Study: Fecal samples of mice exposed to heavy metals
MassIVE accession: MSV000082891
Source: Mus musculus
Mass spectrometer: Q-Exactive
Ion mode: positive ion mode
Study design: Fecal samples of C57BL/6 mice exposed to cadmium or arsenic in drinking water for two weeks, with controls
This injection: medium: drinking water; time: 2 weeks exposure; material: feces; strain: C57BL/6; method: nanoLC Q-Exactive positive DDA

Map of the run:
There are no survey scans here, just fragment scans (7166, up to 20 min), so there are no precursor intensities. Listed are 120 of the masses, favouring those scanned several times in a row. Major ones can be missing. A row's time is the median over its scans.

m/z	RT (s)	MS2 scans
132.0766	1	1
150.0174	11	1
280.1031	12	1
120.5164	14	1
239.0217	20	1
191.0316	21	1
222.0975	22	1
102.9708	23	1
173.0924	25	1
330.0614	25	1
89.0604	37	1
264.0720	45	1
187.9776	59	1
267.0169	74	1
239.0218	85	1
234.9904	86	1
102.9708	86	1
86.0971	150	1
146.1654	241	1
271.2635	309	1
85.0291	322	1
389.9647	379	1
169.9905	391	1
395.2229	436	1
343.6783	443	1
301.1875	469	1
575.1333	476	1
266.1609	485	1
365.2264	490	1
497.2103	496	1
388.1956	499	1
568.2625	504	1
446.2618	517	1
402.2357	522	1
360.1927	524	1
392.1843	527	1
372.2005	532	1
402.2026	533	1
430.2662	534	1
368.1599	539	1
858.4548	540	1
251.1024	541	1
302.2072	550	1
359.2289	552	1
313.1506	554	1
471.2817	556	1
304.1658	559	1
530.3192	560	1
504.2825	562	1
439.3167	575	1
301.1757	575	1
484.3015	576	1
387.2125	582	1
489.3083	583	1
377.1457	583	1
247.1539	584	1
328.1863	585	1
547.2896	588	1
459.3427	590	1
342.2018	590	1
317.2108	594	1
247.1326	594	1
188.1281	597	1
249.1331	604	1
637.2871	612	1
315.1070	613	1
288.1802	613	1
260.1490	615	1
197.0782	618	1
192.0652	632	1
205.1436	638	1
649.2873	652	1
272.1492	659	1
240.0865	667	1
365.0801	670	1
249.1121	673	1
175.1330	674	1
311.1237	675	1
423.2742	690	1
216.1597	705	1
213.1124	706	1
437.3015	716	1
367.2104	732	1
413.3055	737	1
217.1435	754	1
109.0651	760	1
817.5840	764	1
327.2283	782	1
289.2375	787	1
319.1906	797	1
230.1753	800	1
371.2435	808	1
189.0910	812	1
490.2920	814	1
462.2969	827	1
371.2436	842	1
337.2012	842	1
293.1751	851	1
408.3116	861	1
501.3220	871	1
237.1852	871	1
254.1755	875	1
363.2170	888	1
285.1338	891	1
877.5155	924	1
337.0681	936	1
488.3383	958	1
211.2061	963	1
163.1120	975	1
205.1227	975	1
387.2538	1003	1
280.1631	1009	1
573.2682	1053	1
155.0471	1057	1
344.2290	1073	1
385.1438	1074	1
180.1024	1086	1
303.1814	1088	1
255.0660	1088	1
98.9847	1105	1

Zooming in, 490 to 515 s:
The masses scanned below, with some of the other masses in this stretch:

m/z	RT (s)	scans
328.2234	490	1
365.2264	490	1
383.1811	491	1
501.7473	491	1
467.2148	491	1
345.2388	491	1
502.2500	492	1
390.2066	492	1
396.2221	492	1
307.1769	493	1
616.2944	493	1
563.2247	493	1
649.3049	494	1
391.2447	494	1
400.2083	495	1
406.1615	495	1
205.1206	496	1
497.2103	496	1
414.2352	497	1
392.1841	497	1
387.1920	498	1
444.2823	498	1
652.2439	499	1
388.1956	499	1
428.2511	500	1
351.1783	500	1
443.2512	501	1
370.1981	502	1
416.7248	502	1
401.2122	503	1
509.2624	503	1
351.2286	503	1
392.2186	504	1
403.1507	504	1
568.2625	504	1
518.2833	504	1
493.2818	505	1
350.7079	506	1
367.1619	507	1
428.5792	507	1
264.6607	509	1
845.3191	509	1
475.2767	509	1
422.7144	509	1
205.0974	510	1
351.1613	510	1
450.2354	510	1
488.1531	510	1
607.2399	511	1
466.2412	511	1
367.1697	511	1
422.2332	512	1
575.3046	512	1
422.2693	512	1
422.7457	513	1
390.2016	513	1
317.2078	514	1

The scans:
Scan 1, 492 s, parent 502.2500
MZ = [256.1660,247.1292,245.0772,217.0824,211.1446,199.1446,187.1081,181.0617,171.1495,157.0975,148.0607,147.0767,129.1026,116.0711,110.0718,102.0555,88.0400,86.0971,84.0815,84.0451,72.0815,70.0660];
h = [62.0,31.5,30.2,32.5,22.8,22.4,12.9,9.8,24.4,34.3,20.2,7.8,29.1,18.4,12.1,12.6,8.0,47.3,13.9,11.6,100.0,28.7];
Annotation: Ion formula probably C21H36N5O9+. A better scan would help confirm this. Estimated probability 0.50.
Annotated peaks:
70.0660: C4H8N+
72.0815: C4H10N+
84.0451: C4H6NO+
84.0815: C5H10N+
86.0971: C5H12N+
88.0400: C3H6NO2+
102.0555: C4H8NO2+
110.0718: C5H8N3+
116.0711: C5H10NO2+
129.1026: C6H13N2O+
147.0767: C5H11N2O3+
148.0607: C5H10NO4+
157.0975: C7H13N2O2+
171.1495: C9H19N2O+
181.0617: C8H9N2O3+
187.1081: C8H15N2O3+
199.1446: C10H19N2O2+
211.1446: C11H19N2O2+
217.0824: C8H13N2O5+
245.0772: C9H13N2O6+
247.1292: C10H19N2O5+
256.1660: C12H22N3O3+

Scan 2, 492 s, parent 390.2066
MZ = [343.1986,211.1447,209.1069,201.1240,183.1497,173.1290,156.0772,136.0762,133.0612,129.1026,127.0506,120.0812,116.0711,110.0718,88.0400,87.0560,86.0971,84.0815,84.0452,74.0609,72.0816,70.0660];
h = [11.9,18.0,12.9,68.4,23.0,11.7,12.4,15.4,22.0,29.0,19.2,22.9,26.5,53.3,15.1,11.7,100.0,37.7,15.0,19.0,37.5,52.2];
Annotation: Fragments with one fitting formula: 156.0772 C6H10N3O2+, 127.0506 C5H7N2O2+, 120.0812 C8H10N+, 116.0711 C5H10NO2+, 110.0718 C5H8N3+, 88.0400 C3H6NO2+, 87.0560 C3H7N2O+, 86.0971 C5H12N+, 84.0815 C5H10N+, 84.0452 C4H6NO+, 74.0609 C3H8NO+, 72.0816 C4H10N+, 70.0660 C4H8N+. Tentative formulas, best first: C17H32N3O5S+, score 0.24.

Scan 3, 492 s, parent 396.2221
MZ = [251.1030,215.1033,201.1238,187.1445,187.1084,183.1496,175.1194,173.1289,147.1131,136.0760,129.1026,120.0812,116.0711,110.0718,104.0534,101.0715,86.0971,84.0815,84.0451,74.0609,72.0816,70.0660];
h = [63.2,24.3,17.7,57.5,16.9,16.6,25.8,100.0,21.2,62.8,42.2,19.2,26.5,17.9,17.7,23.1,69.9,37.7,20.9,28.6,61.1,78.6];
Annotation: Fragments with one fitting formula: 147.1131 C6H15N2O2+, 120.0812 C8H10N+, 116.0711 C5H10NO2+, 110.0718 C5H8N3+, 101.0715 C4H9N2O+, 86.0971 C5H12N+, 84.0815 C5H10N+, 84.0451 C4H6NO+, 74.0609 C3H8NO+, 72.0816 C4H10N+, 70.0660 C4H8N+.

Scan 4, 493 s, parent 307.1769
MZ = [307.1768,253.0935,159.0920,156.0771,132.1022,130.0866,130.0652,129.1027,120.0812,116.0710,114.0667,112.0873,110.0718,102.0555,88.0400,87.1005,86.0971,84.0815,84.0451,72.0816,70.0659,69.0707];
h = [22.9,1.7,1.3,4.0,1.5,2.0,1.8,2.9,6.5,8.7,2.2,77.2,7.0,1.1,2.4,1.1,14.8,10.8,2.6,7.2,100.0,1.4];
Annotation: Fragments with one fitting formula: 120.0812 C8H10N+, 116.0710 C5H10NO2+, 112.0873 C5H10N3+, 110.0718 C5H8N3+, 86.0971 C5H12N+, 84.0815 C5H10N+, 72.0816 C4H10N+, 70.0659 C4H8N+. Tentative formulas, best first: C15H23N4O3+, score 0.49.

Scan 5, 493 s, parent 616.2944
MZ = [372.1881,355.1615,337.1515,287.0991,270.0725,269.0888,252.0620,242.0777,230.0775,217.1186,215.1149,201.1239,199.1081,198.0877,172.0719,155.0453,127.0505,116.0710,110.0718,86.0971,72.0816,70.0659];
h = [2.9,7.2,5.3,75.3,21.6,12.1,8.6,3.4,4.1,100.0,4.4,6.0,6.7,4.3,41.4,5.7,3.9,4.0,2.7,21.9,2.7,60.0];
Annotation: Ion C25H42N7O11+, likely [M+H]+ of C25H41N7O11; structure open. Estimated probability 0.94.
Annotated peaks:
70.0659: C4H8N+
86.0971: C5H12N+
116.0710: C5H10NO2+
155.0453: C6H7N2O3+
172.0719: C6H10N3O3+
198.0877: C8H12N3O3+
199.1081: C9H15N2O3+
201.1239: C9H17N2O3+
215.1149: C8H15N4O3+
217.1186: C9H17N2O4+
230.0775: C8H12N3O5+
252.0620: C10H10N3O5+
270.0725: C10H12N3O6+

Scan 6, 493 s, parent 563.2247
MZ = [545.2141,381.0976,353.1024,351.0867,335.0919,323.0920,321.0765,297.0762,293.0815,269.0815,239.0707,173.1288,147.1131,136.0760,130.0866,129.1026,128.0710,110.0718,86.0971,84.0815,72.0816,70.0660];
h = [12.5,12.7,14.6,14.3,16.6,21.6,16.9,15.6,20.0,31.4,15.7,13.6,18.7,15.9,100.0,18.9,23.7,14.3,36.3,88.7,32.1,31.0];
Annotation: Ion formula probably C27H35N2O11+. Estimated probability 0.72.
Annotated peaks:
70.0660: C4H8N+
72.0816: C4H10N+
84.0815: C5H10N+
86.0971: C5H12N+
128.0710: C6H10NO2+
129.1026: C6H13N2O+
130.0866: C6H12NO2+
136.0760: C8H10NO+
147.1131: C6H15N2O2+
173.1288: C8H17N2O2+
239.0707: C15H11O3+
269.0815: C16H13O4+
293.0815: C18H13O4+
297.0762: C17H13O5+
323.0920: C19H15O5+
353.1024: C20H17O6+
545.2141: C27H33N2O10+

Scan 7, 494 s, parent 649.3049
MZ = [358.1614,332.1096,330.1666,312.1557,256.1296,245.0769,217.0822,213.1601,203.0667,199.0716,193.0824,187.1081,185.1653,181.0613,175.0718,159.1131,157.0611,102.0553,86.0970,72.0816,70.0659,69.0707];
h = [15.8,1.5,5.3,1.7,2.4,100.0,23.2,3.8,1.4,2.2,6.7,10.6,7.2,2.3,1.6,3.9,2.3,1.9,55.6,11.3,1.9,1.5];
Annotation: Ion C26H45N6O13+, likely [M+H]+ of C26H44N6O13; structure open. Estimated probability 0.89.
Annotated peaks:
72.0816: C4H10N+
86.0970: C5H12N+
185.1653: C10H21N2O+
187.1081: C8H15N2O3+
193.0824: C6H13N2O5+
217.0822: C8H13N2O5+
330.1666: C14H24N3O6+
358.1614: C15H24N3O7+

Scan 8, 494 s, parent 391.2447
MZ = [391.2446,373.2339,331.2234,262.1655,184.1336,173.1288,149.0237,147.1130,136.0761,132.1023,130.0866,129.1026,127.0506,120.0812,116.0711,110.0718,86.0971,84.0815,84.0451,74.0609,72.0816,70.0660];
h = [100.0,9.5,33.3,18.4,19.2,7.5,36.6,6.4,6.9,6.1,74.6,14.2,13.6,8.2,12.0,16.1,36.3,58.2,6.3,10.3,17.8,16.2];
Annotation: Ion formula probably C18H35N2O7+. Estimated probability 0.63.
Annotated peaks:
70.0660: C4H8N+
72.0816: C4H10N+
74.0609: C3H8NO+
84.0451: C4H6NO+
84.0815: C5H10N+
86.0971: C5H12N+
116.0711: C5H10NO2+
120.0812: C8H10N+
127.0506: C5H7N2O2+
129.1026: C6H13N2O+
130.0866: C6H12NO2+
132.1023: C6H14NO2+
136.0761: C8H10NO+
147.1130: C6H15N2O2+
149.0237: C8H5O3+
173.1288: C8H17N2O2+
184.1336: C10H18NO2+
262.1655: C12H24NO5+
331.2234: C16H31N2O5+
373.2339: C18H33N2O6+
391.2446: C18H35N2O7+ (precursor)

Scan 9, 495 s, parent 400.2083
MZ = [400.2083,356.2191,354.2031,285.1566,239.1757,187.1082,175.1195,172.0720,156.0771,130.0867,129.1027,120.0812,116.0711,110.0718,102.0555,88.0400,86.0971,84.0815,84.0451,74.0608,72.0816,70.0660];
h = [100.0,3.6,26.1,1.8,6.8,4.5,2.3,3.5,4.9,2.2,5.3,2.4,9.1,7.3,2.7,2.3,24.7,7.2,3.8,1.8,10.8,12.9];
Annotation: Ion formula probably C18H30N3O7+. This ion alone may not settle the call. Estimated probability 0.57.
Annotated peaks:
70.0660: C4H8N+
72.0816: C4H10N+
74.0608: C3H8NO+
84.0451: C4H6NO+
84.0815: C5H10N+
86.0971: C5H12N+
88.0400: C3H6NO2+
102.0555: C4H8NO2+
110.0718: C5H8N3+
116.0711: C5H10NO2+
120.0812: C8H10N+
129.1027: C6H13N2O+
130.0867: C6H12NO2+
156.0771: C6H10N3O2+
172.0720: C6H10N3O3+
187.1082: C8H15N2O3+
239.1757: C13H23N2O2+
354.2031: C17H28N3O5+
356.2191: C17H30N3O5+
400.2083: C18H30N3O7+ (precursor)

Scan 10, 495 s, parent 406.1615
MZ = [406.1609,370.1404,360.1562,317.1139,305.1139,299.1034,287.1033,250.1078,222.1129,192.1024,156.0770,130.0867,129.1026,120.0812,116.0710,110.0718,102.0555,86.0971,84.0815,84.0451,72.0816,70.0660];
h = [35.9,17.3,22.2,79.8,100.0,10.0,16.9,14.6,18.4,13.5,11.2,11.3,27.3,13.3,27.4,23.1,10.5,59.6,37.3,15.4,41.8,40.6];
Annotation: Ion formula probably C19H24N3O7+. Estimated probability 0.65.
Annotated peaks:
70.0660: C4H8N+
72.0816: C4H10N+
84.0451: C4H6NO+
84.0815: C5H10N+
86.0971: C5H12N+
102.0555: C4H8NO2+
110.0718: C5H8N3+
116.0710: C5H10NO2+
120.0812: C8H10N+
129.1026: C6H13N2O+
130.0867: C6H12NO2+
156.0770: C6H10N3O2+
192.1024: C11H14NO2+
222.1129: C12H16NO3+
250.1078: C13H16NO4+
287.1033: C15H15N2O4+
299.1034: C16H15N2O4+
305.1139: C15H17N2O5+
317.1139: C16H17N2O5+
360.1562: C18H22N3O5+
370.1404: C19H20N3O5+
406.1609: C19H24N3O7+ (precursor)

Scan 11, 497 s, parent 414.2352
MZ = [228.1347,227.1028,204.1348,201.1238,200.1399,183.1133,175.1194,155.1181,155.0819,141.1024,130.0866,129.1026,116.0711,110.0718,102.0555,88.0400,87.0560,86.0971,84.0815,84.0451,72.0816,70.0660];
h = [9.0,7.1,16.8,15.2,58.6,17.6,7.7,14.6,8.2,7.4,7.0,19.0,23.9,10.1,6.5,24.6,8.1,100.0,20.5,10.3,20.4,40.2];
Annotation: Ion C18H32N5O6+, likely [M+H]+ of C18H31N5O6; structure open. Estimated probability 0.97.
Annotated peaks:
70.0660: C4H8N+
72.0816: C4H10N+
84.0451: C4H6NO+
84.0815: C5H10N+
86.0971: C5H12N+
87.0560: C3H7N2O+
88.0400: C3H6NO2+
102.0555: C4H8NO2+
110.0718: C5H8N3+
116.0711: C5H10NO2+
129.1026: C6H13N2O+
130.0866: C6H12NO2+
141.1024: C7H13N2O+
155.0819: C7H11N2O2+
155.1181: C8H15N2O+
175.1194: C6H15N4O2+
183.1133: C9H15N2O2+
200.1399: C9H18N3O2+
201.1238: C9H17N2O3+
204.1348: C8H18N3O3+
227.1028: C10H15N2O4+
228.1347: C10H18N3O3+

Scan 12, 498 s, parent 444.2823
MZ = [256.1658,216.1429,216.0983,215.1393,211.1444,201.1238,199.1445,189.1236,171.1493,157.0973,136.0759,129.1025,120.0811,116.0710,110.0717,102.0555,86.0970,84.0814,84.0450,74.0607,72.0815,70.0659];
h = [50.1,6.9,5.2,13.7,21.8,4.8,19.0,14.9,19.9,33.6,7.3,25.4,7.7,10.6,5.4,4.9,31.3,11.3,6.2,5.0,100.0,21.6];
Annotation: Ion C20H38N5O6+, likely [M+H]+ of C20H37N5O6; structure open. Estimated probability 0.94.
Chance of each structure for C20H37N5O6 [M+H]+:
12% CC(NC(=O)C(NC(=O)C(NC(=O)C(NC(=O)CN)C(C)C)C(C)C)C(C)C)C(=O)O (in silico)
3% CC(NC(=O)C(NC(=O)C(NC(=O)CN)C(C)C)C(C)C)C(=O)NC(C(=O)O)C(C)C (in silico)
85% not listed
Annotated peaks:
70.0659: C4H8N+
72.0815: C4H10N+
74.0607: C3H8NO+
84.0450: C4H6NO+
84.0814: C5H10N+
86.0970: C5H12N+
102.0555: C4H8NO2+
110.0717: C5H8N3+
116.0710: C5H10NO2+
120.0811: C8H10N+
129.1025: C6H13N2O+
136.0759: C8H10NO+
157.0973: C7H13N2O2+
171.1493: C9H19N2O+
189.1236: C8H17N2O3+
199.1445: C10H19N2O2+
201.1238: C9H17N2O3+
211.1444: C11H19N2O2+
215.1393: C10H19N2O3+
216.0983: C8H14N3O4+
256.1658: C12H22N3O3+

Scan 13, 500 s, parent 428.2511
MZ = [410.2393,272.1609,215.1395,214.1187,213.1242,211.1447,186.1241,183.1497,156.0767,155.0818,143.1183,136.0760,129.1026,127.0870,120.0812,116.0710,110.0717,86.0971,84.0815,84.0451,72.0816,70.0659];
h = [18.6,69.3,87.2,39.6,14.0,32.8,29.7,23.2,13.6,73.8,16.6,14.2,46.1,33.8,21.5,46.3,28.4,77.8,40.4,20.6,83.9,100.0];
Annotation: Ion C19H34N5O6+, likely [M+H]+ of C19H33N5O6; structure open. Estimated probability 0.97. Class: Polypeptides.
Chance of each structure for C19H33N5O6 [M+H]+:
19% CC(C)C(NC(=O)C1CCCN1C(=O)CNC(=O)C(NC(=O)CN)C(C)C)C(=O)O (in silico)
81% not listed
Annotated peaks:
70.0659: C4H8N+
72.0816: C4H10N+
84.0451: C4H6NO+
84.0815: C5H10N+
86.0971: C5H12N+
110.0717: C5H8N3+
116.0710: C5H10NO2+
120.0812: C8H10N+
127.0870: C6H11N2O+
129.1026: C6H13N2O+
136.0760: C8H10NO+
143.1183: C7H15N2O+
155.0818: C7H11N2O2+
156.0767: C6H10N3O2+
183.1497: C10H19N2O+
186.1241: C8H16N3O2+
211.1447: C11H19N2O2+
213.1242: C10H17N2O3+
214.1187: C9H16N3O3+
215.1395: C10H19N2O3+
272.1609: C12H22N3O4+

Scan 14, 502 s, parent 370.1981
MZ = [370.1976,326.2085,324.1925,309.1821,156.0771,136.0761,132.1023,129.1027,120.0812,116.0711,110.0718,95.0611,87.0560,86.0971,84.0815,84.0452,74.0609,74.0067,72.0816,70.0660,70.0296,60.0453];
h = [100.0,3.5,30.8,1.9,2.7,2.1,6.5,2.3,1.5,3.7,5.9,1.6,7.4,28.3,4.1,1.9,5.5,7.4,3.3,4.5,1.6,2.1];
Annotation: Ion formula probably C17H28N3O6+. This ion alone may not settle the call. Estimated probability 0.88.
Annotated peaks:
60.0453: C2H6NO+
70.0296: C3H4NO+
70.0660: C4H8N+
72.0816: C4H10N+
74.0609: C3H8NO+
84.0452: C4H6NO+
84.0815: C5H10N+
86.0971: C5H12N+
87.0560: C3H7N2O+
95.0611: C5H7N2+
110.0718: C5H8N3+
116.0711: C5H10NO2+
120.0812: C8H10N+
129.1027: C6H13N2O+
132.1023: C6H14NO2+
136.0761: C8H10NO+
156.0771: C6H10N3O2+
309.1821: C16H25N2O4+
324.1925: C16H26N3O4+
326.2085: C16H28N3O4+
370.1976: C17H28N3O6+ (precursor)

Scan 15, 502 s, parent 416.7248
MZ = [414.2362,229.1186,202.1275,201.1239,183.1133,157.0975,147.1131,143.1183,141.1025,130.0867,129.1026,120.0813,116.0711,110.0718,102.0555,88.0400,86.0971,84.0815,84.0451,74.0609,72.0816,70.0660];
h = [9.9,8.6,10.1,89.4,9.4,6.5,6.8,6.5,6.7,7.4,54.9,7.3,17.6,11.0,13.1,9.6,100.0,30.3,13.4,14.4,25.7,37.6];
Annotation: Fragments with one fitting formula: 147.1131 C6H15N2O2+, 120.0813 C8H10N+, 116.0711 C5H10NO2+, 110.0718 C5H8N3+, 102.0555 C4H8NO2+, 88.0400 C3H6NO2+, 86.0971 C5H12N+, 84.0815 C5H10N+, 84.0451 C4H6NO+, 74.0609 C3H8NO+, 72.0816 C4H10N+, 70.0660 C4H8N+.

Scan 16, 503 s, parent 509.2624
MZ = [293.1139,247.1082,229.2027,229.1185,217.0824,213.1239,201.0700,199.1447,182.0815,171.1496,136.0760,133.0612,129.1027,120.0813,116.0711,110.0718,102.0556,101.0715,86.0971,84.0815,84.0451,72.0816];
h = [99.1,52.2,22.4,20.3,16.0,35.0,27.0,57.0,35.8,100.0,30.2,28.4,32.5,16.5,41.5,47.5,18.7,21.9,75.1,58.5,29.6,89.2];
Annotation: Ion C24H37N4O8+, likely [M+H]+ of C24H36N4O8; structure open. Estimated probability 0.98.
Chance of each structure for C24H36N4O8 [M+H]+:
12% CC(C)C(N)C(=O)NC(C(=O)NC(CCC(=O)O)C(=O)NC(Cc1ccc(O)cc1)C(=O)O)C(C)C (in silico)
88% not listed
Annotated peaks:
72.0816: C4H10N+
84.0451: C4H6NO+
84.0815: C5H10N+
86.0971: C5H12N+
101.0715: C4H9N2O+
102.0556: C4H8NO2+
110.0718: C5H8N3+
116.0711: C5H10NO2+
120.0813: C8H10N+
129.1027: C6H13N2O+
133.0612: C4H9N2O3+
136.0760: C8H10NO+
171.1496: C9H19N2O+
182.0815: C9H12NO3+
199.1447: C10H19N2O2+
201.0700: C16H9+
213.1239: C10H17N2O3+
217.0824: C8H13N2O5+
229.1185: C10H17N2O4+
229.2027: C11H25N4O+
247.1082: C13H15N2O3+
293.1139: C14H17N2O5+

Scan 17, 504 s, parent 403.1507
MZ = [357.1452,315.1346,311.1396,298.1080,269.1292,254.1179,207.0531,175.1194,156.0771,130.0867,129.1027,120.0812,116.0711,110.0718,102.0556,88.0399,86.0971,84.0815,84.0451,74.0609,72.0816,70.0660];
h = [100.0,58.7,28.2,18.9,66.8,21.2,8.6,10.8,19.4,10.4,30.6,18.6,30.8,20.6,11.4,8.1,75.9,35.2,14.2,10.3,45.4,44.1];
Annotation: Ion C20H23N2O7+, likely [M+H]+ of C20H22N2O7; structure open. Estimated probability 0.94.
Annotated peaks:
70.0660: C4H8N+
72.0816: C4H10N+
74.0609: C3H8NO+
84.0451: C4H6NO+
84.0815: C5H10N+
86.0971: C5H12N+
88.0399: C3H6NO2+
102.0556: C4H8NO2+
116.0711: C5H10NO2+
120.0812: C8H10N+
129.1027: C6H13N2O+
130.0867: C6H12NO2+
254.1179: C16H16NO2+
269.1292: C16H17N2O2+
298.1080: C17H16NO4+
311.1396: C18H19N2O3+
315.1346: C17H19N2O4+
357.1452: C19H21N2O5+

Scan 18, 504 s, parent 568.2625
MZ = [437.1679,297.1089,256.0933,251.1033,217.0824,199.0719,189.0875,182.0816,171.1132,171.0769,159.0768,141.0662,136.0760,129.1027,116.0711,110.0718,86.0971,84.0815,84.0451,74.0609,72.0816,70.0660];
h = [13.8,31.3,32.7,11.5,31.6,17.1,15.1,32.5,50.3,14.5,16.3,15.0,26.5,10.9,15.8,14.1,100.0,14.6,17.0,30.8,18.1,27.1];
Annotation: Ion C25H38N5O10+, likely [M+H]+ of C25H37N5O10; structure open. Estimated probability 0.99.
Chance of each structure for C25H37N5O10 [M+H]+:
15% CCC(C)C(N)C(=O)NCC(=O)NC(C(=O)NC(CC(=O)O)C(=O)NC(Cc1ccc(O)cc1)C(=O)O)C(C)O (in silico)
85% not listed
Annotated peaks:
70.0660: C4H8N+
72.0816: C4H10N+
74.0609: C3H8NO+
84.0451: C4H6NO+
84.0815: C5H10N+
86.0971: C5H12N+
110.0718: C5H8N3+
116.0711: C5H10NO2+
129.1027: C6H13N2O+
136.0760: C8H10NO+
141.0662: C6H9N2O2+
159.0768: C6H11N2O3+
171.0769: C7H11N2O3+
171.1132: C8H15N2O2+
182.0816: C9H12NO3+
189.0875: C7H13N2O4+
199.0719: C8H11N2O4+
217.0824: C8H13N2O5+
251.1033: C12H15N2O4+
256.0933: C10H14N3O5+
297.1089: C13H17N2O6+
437.1679: C19H25N4O8+

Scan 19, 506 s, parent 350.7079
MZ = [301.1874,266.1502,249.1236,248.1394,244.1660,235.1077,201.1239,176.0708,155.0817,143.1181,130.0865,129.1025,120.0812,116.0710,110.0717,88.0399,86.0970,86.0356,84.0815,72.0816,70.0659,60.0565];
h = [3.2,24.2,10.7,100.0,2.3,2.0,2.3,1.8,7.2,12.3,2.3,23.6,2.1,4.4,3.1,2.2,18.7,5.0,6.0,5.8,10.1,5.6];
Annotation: Fragments with one fitting formula: 86.0970 C5H12N+, 84.0815 C5H10N+, 72.0816 C4H10N+, 70.0659 C4H8N+.

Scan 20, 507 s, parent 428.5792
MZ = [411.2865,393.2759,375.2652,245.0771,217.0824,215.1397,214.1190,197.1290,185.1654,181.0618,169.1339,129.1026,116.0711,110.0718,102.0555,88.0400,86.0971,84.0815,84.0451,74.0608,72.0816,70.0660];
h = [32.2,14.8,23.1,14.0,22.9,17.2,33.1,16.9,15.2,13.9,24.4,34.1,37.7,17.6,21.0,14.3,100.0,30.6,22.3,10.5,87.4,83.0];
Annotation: Fragments with one fitting formula: 116.0711 C5H10NO2+, 110.0718 C5H8N3+, 102.0555 C4H8NO2+, 88.0400 C3H6NO2+, 86.0971 C5H12N+, 84.0815 C5H10N+, 84.0451 C4H6NO+, 74.0608 C3H8NO+, 72.0816 C4H10N+, 70.0660 C4H8N+.

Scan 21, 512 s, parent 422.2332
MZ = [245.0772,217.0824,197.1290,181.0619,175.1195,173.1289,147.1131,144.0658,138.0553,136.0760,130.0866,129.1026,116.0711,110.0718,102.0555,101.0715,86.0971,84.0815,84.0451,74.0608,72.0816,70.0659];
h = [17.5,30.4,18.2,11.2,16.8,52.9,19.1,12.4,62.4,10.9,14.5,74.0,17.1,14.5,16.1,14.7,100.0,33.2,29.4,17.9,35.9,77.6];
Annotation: Fragments with one fitting formula: 147.1131 C6H15N2O2+, 144.0658 C6H10NO3+, 116.0711 C5H10NO2+, 110.0718 C5H8N3+, 102.0555 C4H8NO2+, 101.0715 C4H9N2O+, 86.0971 C5H12N+, 84.0815 C5H10N+, 84.0451 C4H6NO+, 74.0608 C3H8NO+, 72.0816 C4H10N+, 70.0659 C4H8N+.

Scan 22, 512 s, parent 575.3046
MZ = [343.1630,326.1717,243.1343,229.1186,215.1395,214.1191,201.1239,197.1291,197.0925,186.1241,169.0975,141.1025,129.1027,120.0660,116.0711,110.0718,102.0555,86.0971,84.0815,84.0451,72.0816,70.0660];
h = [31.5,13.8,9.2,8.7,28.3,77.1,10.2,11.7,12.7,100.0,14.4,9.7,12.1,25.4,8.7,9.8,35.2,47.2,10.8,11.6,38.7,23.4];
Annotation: Ion C24H43N6O10+, likely [M+H]+ of C24H42N6O10; structure open. Estimated probability 0.99.
Annotated peaks:
70.0660: C4H8N+
72.0816: C4H10N+
84.0451: C4H6NO+
84.0815: C5H10N+
86.0971: C5H12N+
102.0555: C4H8NO2+
110.0718: C5H8N3+
116.0711: C5H10NO2+
120.0660: C4H10NO3+
129.1027: C6H13N2O+
141.1025: C7H13N2O+
169.0975: C8H13N2O2+
186.1241: C8H16N3O2+
197.0925: C9H13N2O3+
197.1291: C10H17N2O2+
201.1239: C9H17N2O3+
214.1191: C9H16N3O3+
215.1395: C10H19N2O3+
229.1186: C10H17N2O4+
243.1343: C11H19N2O4+
326.1717: C15H24N3O5+

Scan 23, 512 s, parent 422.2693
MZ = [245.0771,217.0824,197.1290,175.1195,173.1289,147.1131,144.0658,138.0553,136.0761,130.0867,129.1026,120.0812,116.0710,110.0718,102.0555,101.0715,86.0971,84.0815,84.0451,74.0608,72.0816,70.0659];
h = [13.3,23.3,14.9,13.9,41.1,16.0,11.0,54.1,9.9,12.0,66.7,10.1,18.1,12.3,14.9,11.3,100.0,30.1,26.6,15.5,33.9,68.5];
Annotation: Fragments with one fitting formula: 147.1131 C6H15N2O2+, 144.0658 C6H10NO3+, 120.0812 C8H10N+, 116.0710 C5H10NO2+, 110.0718 C5H8N3+, 102.0555 C4H8NO2+, 101.0715 C4H9N2O+, 86.0971 C5H12N+, 84.0815 C5H10N+, 84.0451 C4H6NO+, 74.0608 C3H8NO+, 72.0816 C4H10N+, 70.0659 C4H8N+. Tentative formulas, best first: C19H40N3O5S+, score 0.24.

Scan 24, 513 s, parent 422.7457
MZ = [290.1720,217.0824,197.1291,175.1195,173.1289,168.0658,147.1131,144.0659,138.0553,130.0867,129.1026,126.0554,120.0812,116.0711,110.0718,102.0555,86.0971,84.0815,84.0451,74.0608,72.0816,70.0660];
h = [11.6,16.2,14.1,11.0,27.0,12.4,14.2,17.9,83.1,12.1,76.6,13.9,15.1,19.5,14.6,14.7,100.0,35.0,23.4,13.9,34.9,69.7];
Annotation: Fragments with one fitting formula: 147.1131 C6H15N2O2+, 144.0659 C6H10NO3+, 120.0812 C8H10N+, 116.0711 C5H10NO2+, 110.0718 C5H8N3+, 102.0555 C4H8NO2+, 86.0971 C5H12N+, 84.0815 C5H10N+, 84.0451 C4H6NO+, 74.0608 C3H8NO+, 72.0816 C4H10N+, 70.0660 C4H8N+.

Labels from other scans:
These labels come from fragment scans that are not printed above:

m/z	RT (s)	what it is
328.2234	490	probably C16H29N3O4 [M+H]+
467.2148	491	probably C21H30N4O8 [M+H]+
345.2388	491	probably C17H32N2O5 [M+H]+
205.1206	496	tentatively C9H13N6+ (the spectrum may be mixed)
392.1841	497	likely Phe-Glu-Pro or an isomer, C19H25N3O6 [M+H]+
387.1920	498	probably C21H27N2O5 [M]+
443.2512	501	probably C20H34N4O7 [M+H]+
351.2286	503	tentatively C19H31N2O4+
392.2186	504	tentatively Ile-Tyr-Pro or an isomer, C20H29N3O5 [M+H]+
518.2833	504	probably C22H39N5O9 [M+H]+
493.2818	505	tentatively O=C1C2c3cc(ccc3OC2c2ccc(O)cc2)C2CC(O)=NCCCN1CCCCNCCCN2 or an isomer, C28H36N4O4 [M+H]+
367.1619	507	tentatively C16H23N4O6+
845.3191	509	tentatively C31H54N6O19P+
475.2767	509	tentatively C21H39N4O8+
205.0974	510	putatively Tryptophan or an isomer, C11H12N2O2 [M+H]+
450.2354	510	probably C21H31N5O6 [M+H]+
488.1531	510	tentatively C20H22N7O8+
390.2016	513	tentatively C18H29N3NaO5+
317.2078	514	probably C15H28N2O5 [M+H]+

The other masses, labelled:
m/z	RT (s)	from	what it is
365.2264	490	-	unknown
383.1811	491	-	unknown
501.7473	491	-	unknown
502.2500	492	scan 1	tentatively C21H36N5O9+
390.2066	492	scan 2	unknown
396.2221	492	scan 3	unknown
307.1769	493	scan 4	unknown
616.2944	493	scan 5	probably C25H41N7O11 [M+H]+
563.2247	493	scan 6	tentatively C27H35N2O11+
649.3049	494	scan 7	probably C26H44N6O13 [M+H]+
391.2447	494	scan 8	tentatively C18H35N2O7+
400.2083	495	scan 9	tentatively C18H30N3O7+
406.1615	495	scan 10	tentatively C19H24N3O7+
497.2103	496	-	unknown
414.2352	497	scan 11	probably C18H31N5O6 [M+H]+
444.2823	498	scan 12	probably C20H37N5O6 [M+H]+
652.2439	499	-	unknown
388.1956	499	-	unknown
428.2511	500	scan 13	probably C19H33N5O6 [M+H]+
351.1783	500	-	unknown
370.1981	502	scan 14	tentatively C17H28N3O6+
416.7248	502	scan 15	unknown
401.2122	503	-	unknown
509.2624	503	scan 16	probably C24H36N4O8 [M+H]+
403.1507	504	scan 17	probably C20H22N2O7 [M+H]+
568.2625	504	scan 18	probably C25H37N5O10 [M+H]+
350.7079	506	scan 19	unknown
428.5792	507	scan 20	unknown
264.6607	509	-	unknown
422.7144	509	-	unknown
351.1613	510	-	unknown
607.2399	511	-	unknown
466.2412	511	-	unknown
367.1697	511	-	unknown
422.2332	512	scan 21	unknown
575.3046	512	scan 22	probably C24H42N6O10 [M+H]+
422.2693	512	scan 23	unknown
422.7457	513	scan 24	unknown